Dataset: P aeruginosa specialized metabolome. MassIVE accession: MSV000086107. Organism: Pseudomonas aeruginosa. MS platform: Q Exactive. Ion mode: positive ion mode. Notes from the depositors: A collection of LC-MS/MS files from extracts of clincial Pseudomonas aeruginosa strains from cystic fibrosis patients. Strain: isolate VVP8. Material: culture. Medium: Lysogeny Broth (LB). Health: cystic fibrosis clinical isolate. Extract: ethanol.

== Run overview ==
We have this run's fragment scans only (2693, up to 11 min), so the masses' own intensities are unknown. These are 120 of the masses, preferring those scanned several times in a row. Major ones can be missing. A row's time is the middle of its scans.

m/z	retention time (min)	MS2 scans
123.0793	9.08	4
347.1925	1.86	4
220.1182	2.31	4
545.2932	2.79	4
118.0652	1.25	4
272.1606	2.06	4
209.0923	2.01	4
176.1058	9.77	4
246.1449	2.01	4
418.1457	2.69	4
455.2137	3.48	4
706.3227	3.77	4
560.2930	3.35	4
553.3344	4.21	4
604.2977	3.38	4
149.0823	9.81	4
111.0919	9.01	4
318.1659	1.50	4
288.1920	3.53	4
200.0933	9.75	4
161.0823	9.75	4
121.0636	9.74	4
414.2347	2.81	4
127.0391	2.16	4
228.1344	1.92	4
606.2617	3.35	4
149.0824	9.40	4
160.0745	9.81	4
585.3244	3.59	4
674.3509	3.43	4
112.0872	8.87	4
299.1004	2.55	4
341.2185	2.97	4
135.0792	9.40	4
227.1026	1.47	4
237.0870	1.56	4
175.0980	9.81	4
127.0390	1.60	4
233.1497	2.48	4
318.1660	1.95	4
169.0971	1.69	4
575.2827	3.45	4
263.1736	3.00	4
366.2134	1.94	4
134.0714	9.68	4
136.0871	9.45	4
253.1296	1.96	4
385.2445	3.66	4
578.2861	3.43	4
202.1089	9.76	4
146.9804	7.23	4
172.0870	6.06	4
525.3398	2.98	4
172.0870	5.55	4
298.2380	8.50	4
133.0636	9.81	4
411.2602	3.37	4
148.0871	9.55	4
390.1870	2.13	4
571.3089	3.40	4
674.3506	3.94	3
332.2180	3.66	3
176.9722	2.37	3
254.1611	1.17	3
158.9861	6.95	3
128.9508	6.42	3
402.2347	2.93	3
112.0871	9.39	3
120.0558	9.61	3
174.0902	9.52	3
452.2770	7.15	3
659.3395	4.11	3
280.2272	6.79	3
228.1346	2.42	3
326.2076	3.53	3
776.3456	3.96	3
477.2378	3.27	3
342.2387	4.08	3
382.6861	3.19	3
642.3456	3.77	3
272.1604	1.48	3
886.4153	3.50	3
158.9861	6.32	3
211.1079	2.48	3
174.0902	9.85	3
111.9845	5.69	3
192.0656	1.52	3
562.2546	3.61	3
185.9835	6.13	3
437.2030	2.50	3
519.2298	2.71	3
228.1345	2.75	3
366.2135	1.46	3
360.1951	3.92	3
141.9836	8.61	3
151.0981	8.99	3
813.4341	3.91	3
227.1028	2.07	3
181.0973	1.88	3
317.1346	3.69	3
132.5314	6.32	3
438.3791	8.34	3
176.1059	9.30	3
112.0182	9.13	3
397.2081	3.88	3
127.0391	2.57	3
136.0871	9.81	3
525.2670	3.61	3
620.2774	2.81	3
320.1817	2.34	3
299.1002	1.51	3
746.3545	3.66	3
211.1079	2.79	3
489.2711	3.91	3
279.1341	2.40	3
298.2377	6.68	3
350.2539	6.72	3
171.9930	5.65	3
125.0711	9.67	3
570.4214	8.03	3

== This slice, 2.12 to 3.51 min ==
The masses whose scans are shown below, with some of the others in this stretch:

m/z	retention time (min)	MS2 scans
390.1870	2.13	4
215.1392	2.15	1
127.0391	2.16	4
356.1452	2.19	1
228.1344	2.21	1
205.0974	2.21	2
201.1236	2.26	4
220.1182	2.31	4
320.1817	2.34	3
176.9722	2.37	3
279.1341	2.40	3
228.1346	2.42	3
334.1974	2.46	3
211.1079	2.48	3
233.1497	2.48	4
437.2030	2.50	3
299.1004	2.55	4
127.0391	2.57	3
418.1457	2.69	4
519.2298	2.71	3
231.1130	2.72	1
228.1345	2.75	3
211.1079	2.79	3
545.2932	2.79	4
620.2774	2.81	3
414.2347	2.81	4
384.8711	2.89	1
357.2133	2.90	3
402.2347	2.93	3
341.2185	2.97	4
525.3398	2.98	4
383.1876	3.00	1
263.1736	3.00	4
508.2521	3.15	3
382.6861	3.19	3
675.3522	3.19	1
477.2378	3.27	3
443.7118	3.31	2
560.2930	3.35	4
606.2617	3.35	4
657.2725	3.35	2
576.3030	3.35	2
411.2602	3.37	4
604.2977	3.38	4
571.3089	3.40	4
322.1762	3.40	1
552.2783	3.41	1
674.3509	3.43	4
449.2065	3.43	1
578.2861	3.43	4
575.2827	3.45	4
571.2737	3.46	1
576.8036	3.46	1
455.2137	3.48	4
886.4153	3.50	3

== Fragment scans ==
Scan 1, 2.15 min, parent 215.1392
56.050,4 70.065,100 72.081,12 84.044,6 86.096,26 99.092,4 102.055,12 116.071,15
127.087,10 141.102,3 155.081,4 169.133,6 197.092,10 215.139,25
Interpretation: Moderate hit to H-Pro-Val-OH, CC(C)C(NC(=O)C1CCCN1)C(=O)O; C10H18N2O3 as [M+H]+. The formula is firmer than the structure.
Peak assignments: 215.139 C10H19N2O3+ (precursor); 169.133 C9H17N2O+ loss of CH2O2; 116.071 C5H10NO2+ loss of C5H9NO; 86.096 C5H12N+; 84.044 C4H6NO+; 72.081 C4H10N+; 70.065 C4H8N+

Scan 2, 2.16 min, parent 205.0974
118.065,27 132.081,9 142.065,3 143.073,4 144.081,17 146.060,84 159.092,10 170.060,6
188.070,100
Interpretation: Tryptophan, C11H12N2O2, [M+H]+, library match (level 2). SMILES NC(Cc1c[nH]c2ccccc12)C(=O)O Ambiguous: O=C(O)CNCc1c[nH]c2ccccc12 fits too.
Peak assignments: 188.070 C11H10NO2+ loss of NH3; 170.060 C11H8NO+ loss of H2O + NH3; 159.092 C10H11N2+ loss of CH2O2; 146.060 C9H8NO+ loss of C2H5NO; 144.081 C10H10N+ loss of CH3NO2; 142.065 C10H8N+ loss of CH5NO2; 132.081 C9H10N+ loss of C2H3NO2; 118.065 C8H8N+ loss of C3H5NO2

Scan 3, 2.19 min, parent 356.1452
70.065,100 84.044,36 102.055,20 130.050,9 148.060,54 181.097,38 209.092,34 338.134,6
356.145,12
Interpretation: Likely formula C15H21N3O7 ([M+H]+, ion C15H22N3O7+).
Candidates, with the chance of each: 0.18 O=C(O)CCC(NC(=O)C1CCCN1C(=O)C1CCC(=O)N1)C(=O)O as [M+H]+ (in silico); 0.04 Glu-Pro-Glu, NC(CCC(=O)O)C(=O)N1CCCC1C(=O)NC(CCC(=O)O)C(=O)O as [M+H-H2O]+; 0.78 something else
Peak assignments: 356.145 C15H22N3O7+ (precursor); 338.134 C15H20N3O6+ loss of H2O; 209.092 C10H13N2O3+; 181.097 C9H13N2O2+; 148.060 C5H10NO4+; 130.050 C5H8NO3+; 102.055 C4H8NO2+; 84.044 C4H6NO+; 70.065 C4H8N+

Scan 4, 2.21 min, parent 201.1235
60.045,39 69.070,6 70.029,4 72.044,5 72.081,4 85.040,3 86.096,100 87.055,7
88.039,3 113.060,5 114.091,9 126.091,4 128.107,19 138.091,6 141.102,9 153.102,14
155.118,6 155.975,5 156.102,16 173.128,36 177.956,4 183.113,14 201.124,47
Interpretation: The ion is C9H17N2O3+. Likely class: Carboxylic acids and derivatives. May be an in-source fragment.
Peak assignments: 201.124 C9H17N2O3+ (precursor); 183.113 C9H15N2O2+ loss of H2O; 173.128 C8H17N2O2+ loss of CO; 156.102 C8H14NO2+ loss of CH3NO; 155.118 C8H15N2O+ loss of CH2O2; 153.102 C8H13N2O+ loss of CH4O2; 141.102 C7H13N2O+ loss of C2H4O2; 138.091 C8H12NO+ loss of CH5NO2; 128.107 C7H14NO+ loss of C2H3NO2; 126.091 C7H12NO+ loss of C2H5NO2; 114.091 C6H12NO+ loss of C3H5NO2; 113.060 C6H9O2+ loss of C3H8N2O; 87.055 C3H7N2O+; 86.096 C5H12N+; 72.044 C3H6NO+; 69.070 C5H9+; 60.045 C2H6NO+

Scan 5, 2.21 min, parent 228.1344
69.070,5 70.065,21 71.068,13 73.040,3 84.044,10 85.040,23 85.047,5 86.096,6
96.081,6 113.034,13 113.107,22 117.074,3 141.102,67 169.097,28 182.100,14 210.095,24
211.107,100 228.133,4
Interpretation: Likely formula C10H17N3O3 ([M+H]+, ion C10H18N3O3+). Likely class: Carboxylic acids and derivatives.
Candidates for C10H17N3O3 [M+H]+, with the chance of each: 0.14 Cordycedipeptide A, CCC(C)C1NC(=O)C(CC(N)=O)NC1=O; 0.10 CC(C)CC1NC(=O)C(CC(N)=O)NC1=O; 0.76 something else
Peak assignments: 228.133 C10H18N3O3+ (precursor); 211.107 C10H15N2O3+ loss of NH3; 169.097 C8H13N2O2+ loss of C2H5NO; 141.102 C7H13N2O+ loss of C3H5NO2; 113.107 C6H13N2+; 113.034 C4H5N2O2+; 96.081 C6H10N+; 86.096 C5H12N+; 85.040 C3H5N2O+; 84.044 C4H6NO+; 70.065 C4H8N+; 69.070 C5H9+

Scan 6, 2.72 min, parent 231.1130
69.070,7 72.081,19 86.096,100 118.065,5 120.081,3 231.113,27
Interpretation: The ion is C13H15N2O2+.

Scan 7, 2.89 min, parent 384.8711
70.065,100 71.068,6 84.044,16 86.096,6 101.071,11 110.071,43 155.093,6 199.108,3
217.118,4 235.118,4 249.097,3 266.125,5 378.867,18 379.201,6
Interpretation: Low-mass fragments fit 155.093 C6H11N4O+, 110.071 C5H8N3+, 101.071 C4H9N2O+, 86.096 C5H12N+, 84.044 C4H6NO+, 70.065 C4H8N+. Often a marker: 110.071 (histidine immonium), 84.044 (glutamate or glutamine fragment), 70.065 (proline immonium); isomers are possible. Formula: undetermined. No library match.

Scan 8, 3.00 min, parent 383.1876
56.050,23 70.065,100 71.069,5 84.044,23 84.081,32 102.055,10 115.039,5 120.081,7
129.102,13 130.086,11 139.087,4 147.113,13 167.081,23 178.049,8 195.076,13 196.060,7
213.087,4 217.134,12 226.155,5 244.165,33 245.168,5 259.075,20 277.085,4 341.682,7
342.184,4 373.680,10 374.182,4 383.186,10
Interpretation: Low-mass fragments fit 167.081 C8H11N2O2+, 147.113 C6H15N2O2+, 130.086 C6H12NO2+, 129.102 C6H13N2O+, 120.081 C8H10N+, 102.055 C4H8NO2+, 84.081 C5H10N+, 84.044 C4H6NO+, 70.065 C4H8N+, 56.050 C3H6N+. Often a marker: 84.081 (lysine or pipecolate immonium), 84.044 (glutamate or glutamine fragment), 70.065 (proline immonium); isomers are possible. Formula: undetermined. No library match.

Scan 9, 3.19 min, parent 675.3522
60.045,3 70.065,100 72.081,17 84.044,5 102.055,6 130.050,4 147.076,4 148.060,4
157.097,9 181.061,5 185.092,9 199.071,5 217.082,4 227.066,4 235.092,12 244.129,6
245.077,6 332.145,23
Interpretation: Ion formula probably C32H48N7O9+. The selected precursor is its M+1 isotope peak.

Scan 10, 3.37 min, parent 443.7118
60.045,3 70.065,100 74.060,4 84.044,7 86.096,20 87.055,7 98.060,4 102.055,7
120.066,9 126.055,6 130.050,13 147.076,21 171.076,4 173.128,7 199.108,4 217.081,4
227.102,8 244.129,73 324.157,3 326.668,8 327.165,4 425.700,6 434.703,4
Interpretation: Low-mass fragments fit 173.128 C8H17N2O2+, 147.076 C5H11N2O3+, 130.050 C5H8NO3+, 126.055 C6H8NO2+, 120.066 C4H10NO3+, 102.055 C4H8NO2+, 87.055 C3H7N2O+, 86.096 C5H12N+, 84.044 C4H6NO+, 70.065 C4H8N+. Often a marker: 86.096 (leucine or isoleucine immonium), 70.065 (proline immonium); isomers are possible. Formula: undetermined. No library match.

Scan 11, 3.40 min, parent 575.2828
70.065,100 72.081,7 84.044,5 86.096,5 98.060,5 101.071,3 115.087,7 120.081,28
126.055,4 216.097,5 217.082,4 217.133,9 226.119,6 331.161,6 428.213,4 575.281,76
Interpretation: [M+H]+ of C27H38N6O8; probably NC(=O)CCC(NC(=O)C1CCCN1C(=O)C1CCCN1C(=O)C(N)Cc1ccccc1)C(=O)NC(CO)C(=O)O or a near isomer. Likely class: Polypeptides.
Peak assignments: 575.281 C27H39N6O8+ (precursor); 428.213 C18H30N5O7+; 331.161 C13H23N4O6+; 226.119 C10H16N3O3+; 217.133 C13H17N2O+; 216.097 C8H14N3O4+; 120.081 C8H10N+; 115.087 C5H11N2O+; 98.060 C5H8NO+; 86.096 C5H12N+; 84.044 C4H6NO+; 72.081 C4H10N+; 70.065 C4H8N+

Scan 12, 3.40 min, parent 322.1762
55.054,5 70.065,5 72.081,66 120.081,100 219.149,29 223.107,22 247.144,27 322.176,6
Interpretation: [M+H]+ of C16H23N3O4; probably Val-Phe-Gly, CC(C)C(N)C(=O)NC(Cc1ccccc1)C(=O)NCC(=O)O or a near isomer.
Peak assignments: 322.176 C16H24N3O4+ (precursor); 247.144 C14H19N2O2+ loss of C2H5NO2; 223.107 C11H15N2O3+ loss of C5H9NO; 219.149 C13H19N2O+; 120.081 C8H10N+; 72.081 C4H10N+; 70.065 C4H8N+; 55.054 C4H7+

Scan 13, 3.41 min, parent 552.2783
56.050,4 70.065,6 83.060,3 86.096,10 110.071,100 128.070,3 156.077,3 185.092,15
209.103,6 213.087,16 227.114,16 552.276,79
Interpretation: Ion formula probably C24H38N7O8+.
Peak assignments: 552.276 C24H38N7O8+ (precursor); 227.114 C9H15N4O3+; 213.087 C9H13N2O4+; 209.103 C9H13N4O2+; 185.092 C8H13N2O3+; 110.071 C5H8N3+; 86.096 C5H12N+; 70.065 C4H8N+; 56.050 C3H6N+

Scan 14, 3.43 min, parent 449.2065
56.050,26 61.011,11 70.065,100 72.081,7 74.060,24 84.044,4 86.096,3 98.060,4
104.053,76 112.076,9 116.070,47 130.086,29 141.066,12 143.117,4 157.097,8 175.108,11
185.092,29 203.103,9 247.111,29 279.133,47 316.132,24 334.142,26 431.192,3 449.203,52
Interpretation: Candidate ion formulas, none certain: C18H33N4O7S+ 0.67. The first would be C18H32N4O7S as [M+H]+. If C18H33N4O7S+: peaks explained: 334.142 C13H24N3O5S+, 316.132 C13H22N3O4S+, 279.133 C14H19N2O4+, 247.111 C10H19N2O3S+, 203.103 C8H15N2O4+, 185.092 C8H13N2O3+, 175.108 C7H15N2O3+, 157.097 C7H13N2O2+, 141.066 C6H9N2O2+, 130.086 C6H12NO2+, 116.070 C5H10NO2+, 112.076 C6H10NO+, 104.053 C4H10NS+, 98.060 C5H8NO+, 74.060 C3H8NO+, 72.081 C4H10N+, 70.065 C4H8N+, 61.011 C2H5S+, 56.050 C3H6N+. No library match.

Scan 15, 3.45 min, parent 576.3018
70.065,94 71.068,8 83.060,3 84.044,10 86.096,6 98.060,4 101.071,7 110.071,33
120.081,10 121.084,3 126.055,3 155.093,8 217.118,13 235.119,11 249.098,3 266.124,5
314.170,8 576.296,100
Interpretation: Low-mass fragments fit 155.093 C6H11N4O+, 120.081 C8H10N+, 110.071 C5H8N3+, 101.071 C4H9N2O+, 86.096 C5H12N+, 84.044 C4H6NO+, 70.065 C4H8N+. Often a marker: 110.071 (histidine immonium), 70.065 (proline immonium); isomers are possible. Formula: undetermined. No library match.

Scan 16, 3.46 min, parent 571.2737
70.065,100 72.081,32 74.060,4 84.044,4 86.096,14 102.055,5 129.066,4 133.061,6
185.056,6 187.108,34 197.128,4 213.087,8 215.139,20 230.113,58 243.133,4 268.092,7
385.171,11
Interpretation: Low-mass fragments fit 86.096 C5H12N+, 72.081 C4H10N+, 70.065 C4H8N+. Often a marker: 70.065 (proline immonium); isomers are possible. Formula: undetermined. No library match.

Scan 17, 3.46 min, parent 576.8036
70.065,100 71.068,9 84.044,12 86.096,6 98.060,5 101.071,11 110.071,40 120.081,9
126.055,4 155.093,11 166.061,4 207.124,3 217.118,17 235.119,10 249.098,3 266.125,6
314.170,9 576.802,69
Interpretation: Low-mass fragments fit 155.093 C6H11N4O+, 120.081 C8H10N+, 110.071 C5H8N3+, 101.071 C4H9N2O+, 86.096 C5H12N+, 84.044 C4H6NO+, 70.065 C4H8N+. Often a marker: 110.071 (histidine immonium), 70.065 (proline immonium); isomers are possible. Formula: undetermined. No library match.

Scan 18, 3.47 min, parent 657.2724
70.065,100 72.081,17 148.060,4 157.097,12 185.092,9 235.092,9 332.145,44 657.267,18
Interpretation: Ion formula probably C27H41N6O13+.
Peak assignments: 657.267 C27H41N6O13+ (precursor); 332.145 C13H22N3O7+; 235.092 C8H15N2O6+; 185.092 C8H13N2O3+; 157.097 C7H13N2O2+; 148.060 C5H10NO4+; 72.081 C4H10N+; 70.065 C4H8N+

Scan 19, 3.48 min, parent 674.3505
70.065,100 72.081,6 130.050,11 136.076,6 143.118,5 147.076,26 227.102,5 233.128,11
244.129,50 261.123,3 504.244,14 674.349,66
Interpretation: Tentatively CC(N)C(=O)NC(C(=O)N1CCCC1C(=O)NC(Cc1ccc(O)cc1)C(=O)N1CCCC1C(=O)NC(CCC(N)=O)C(=O)O)C(C)C or a related isomer (C32H47N7O9, [M+H]+).
Peak assignments: 674.349 C32H48N7O9+ (precursor); 504.244 C24H34N5O7+; 244.129 C10H18N3O4+; 233.128 C13H17N2O2+; 227.102 C10H15N2O4+; 147.076 C5H11N2O3+; 143.118 C7H15N2O+; 136.076 C8H10NO+; 130.050 C5H8NO3+; 72.081 C4H10N+; 70.065 C4H8N+

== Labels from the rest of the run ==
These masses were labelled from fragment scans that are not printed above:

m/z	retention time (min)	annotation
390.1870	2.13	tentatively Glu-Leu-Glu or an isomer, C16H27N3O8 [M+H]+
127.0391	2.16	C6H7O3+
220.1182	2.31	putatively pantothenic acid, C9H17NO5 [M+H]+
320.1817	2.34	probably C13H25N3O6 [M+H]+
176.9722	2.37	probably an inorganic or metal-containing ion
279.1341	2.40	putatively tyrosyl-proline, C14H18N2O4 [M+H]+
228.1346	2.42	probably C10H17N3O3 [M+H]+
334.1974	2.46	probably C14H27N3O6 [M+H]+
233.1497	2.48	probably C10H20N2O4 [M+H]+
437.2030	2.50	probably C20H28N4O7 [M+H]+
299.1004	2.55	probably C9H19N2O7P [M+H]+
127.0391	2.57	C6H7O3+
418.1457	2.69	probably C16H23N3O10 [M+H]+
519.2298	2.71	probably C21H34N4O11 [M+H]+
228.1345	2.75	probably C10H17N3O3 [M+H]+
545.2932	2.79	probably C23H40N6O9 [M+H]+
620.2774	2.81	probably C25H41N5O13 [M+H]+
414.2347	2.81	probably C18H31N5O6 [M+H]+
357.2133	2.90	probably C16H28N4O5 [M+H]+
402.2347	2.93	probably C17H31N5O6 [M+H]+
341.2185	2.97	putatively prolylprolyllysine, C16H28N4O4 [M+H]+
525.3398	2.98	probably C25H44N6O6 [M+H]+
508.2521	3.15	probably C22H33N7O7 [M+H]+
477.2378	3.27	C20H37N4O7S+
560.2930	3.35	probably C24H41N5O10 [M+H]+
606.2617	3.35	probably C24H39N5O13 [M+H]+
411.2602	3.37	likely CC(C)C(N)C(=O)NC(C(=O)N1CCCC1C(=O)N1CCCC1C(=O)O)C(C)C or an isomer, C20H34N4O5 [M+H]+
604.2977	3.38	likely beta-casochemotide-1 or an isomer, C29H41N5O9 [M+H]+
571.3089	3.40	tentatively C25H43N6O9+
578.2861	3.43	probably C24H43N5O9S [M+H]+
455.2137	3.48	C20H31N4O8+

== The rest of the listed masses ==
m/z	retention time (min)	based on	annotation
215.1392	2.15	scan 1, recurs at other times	tentatively H-Pro-Val-OH or an isomer, C10H18N2O3 [M+H]+ (perhaps background, or a peak's tail)
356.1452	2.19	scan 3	probably C15H21N3O7 [M+H]+
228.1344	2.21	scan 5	probably C10H17N3O3 [M+H]+
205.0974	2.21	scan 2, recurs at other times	putatively Tryptophan or an isomer, C11H12N2O2 [M+H]+ (perhaps background, or a peak's tail)
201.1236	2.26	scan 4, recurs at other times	C9H17N2O3+ (perhaps background, or a peak's tail)
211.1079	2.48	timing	probably [M+H-NH3]+ of the molecule that gives 228.1346 (C10H17N3O3)
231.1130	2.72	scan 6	probably C13H15N2O2+
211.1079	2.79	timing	probably [M+H-NH3]+ of the molecule that gives 228.1345 (C10H17N3O3)
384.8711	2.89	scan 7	unknown
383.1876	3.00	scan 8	unknown
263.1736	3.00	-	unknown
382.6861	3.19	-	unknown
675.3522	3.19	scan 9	perhaps an isotope peak of C32H48N7O9+
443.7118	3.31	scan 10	unknown
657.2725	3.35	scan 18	tentatively C27H41N6O13+
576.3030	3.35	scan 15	unknown
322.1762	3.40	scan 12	likely Val-Phe-Gly or an isomer, C16H23N3O4 [M+H]+
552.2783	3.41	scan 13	tentatively C24H38N7O8+
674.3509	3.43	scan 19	tentatively CC(N)C(=O)NC(C(=O)N1CCCC1C(=O)NC(Cc1ccc(O)cc1)C(=O)N1CCCC1C(=O)NC(CCC(N)=O)C(=O)O)C(C)C or an isomer, C32H47N7O9 [M+H]+
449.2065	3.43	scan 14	unknown
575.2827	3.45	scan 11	likely NC(=O)CCC(NC(=O)C1CCCN1C(=O)C1CCCN1C(=O)C(N)Cc1ccccc1)C(=O)NC(CO)C(=O)O or an isomer, C27H38N6O8 [M+H]+
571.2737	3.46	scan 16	unknown
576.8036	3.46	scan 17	unknown
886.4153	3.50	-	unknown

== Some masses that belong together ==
- At 2.42 min, 2 masses probably come from one molecule, C10H17N3O3: 228.1346 [M+H]+ and 211.1079 [M+H-NH3]+.
- At 2.75 min, 2 masses probably come from one molecule, C10H17N3O3: 228.1345 [M+H]+ and 211.1079 [M+H-NH3]+.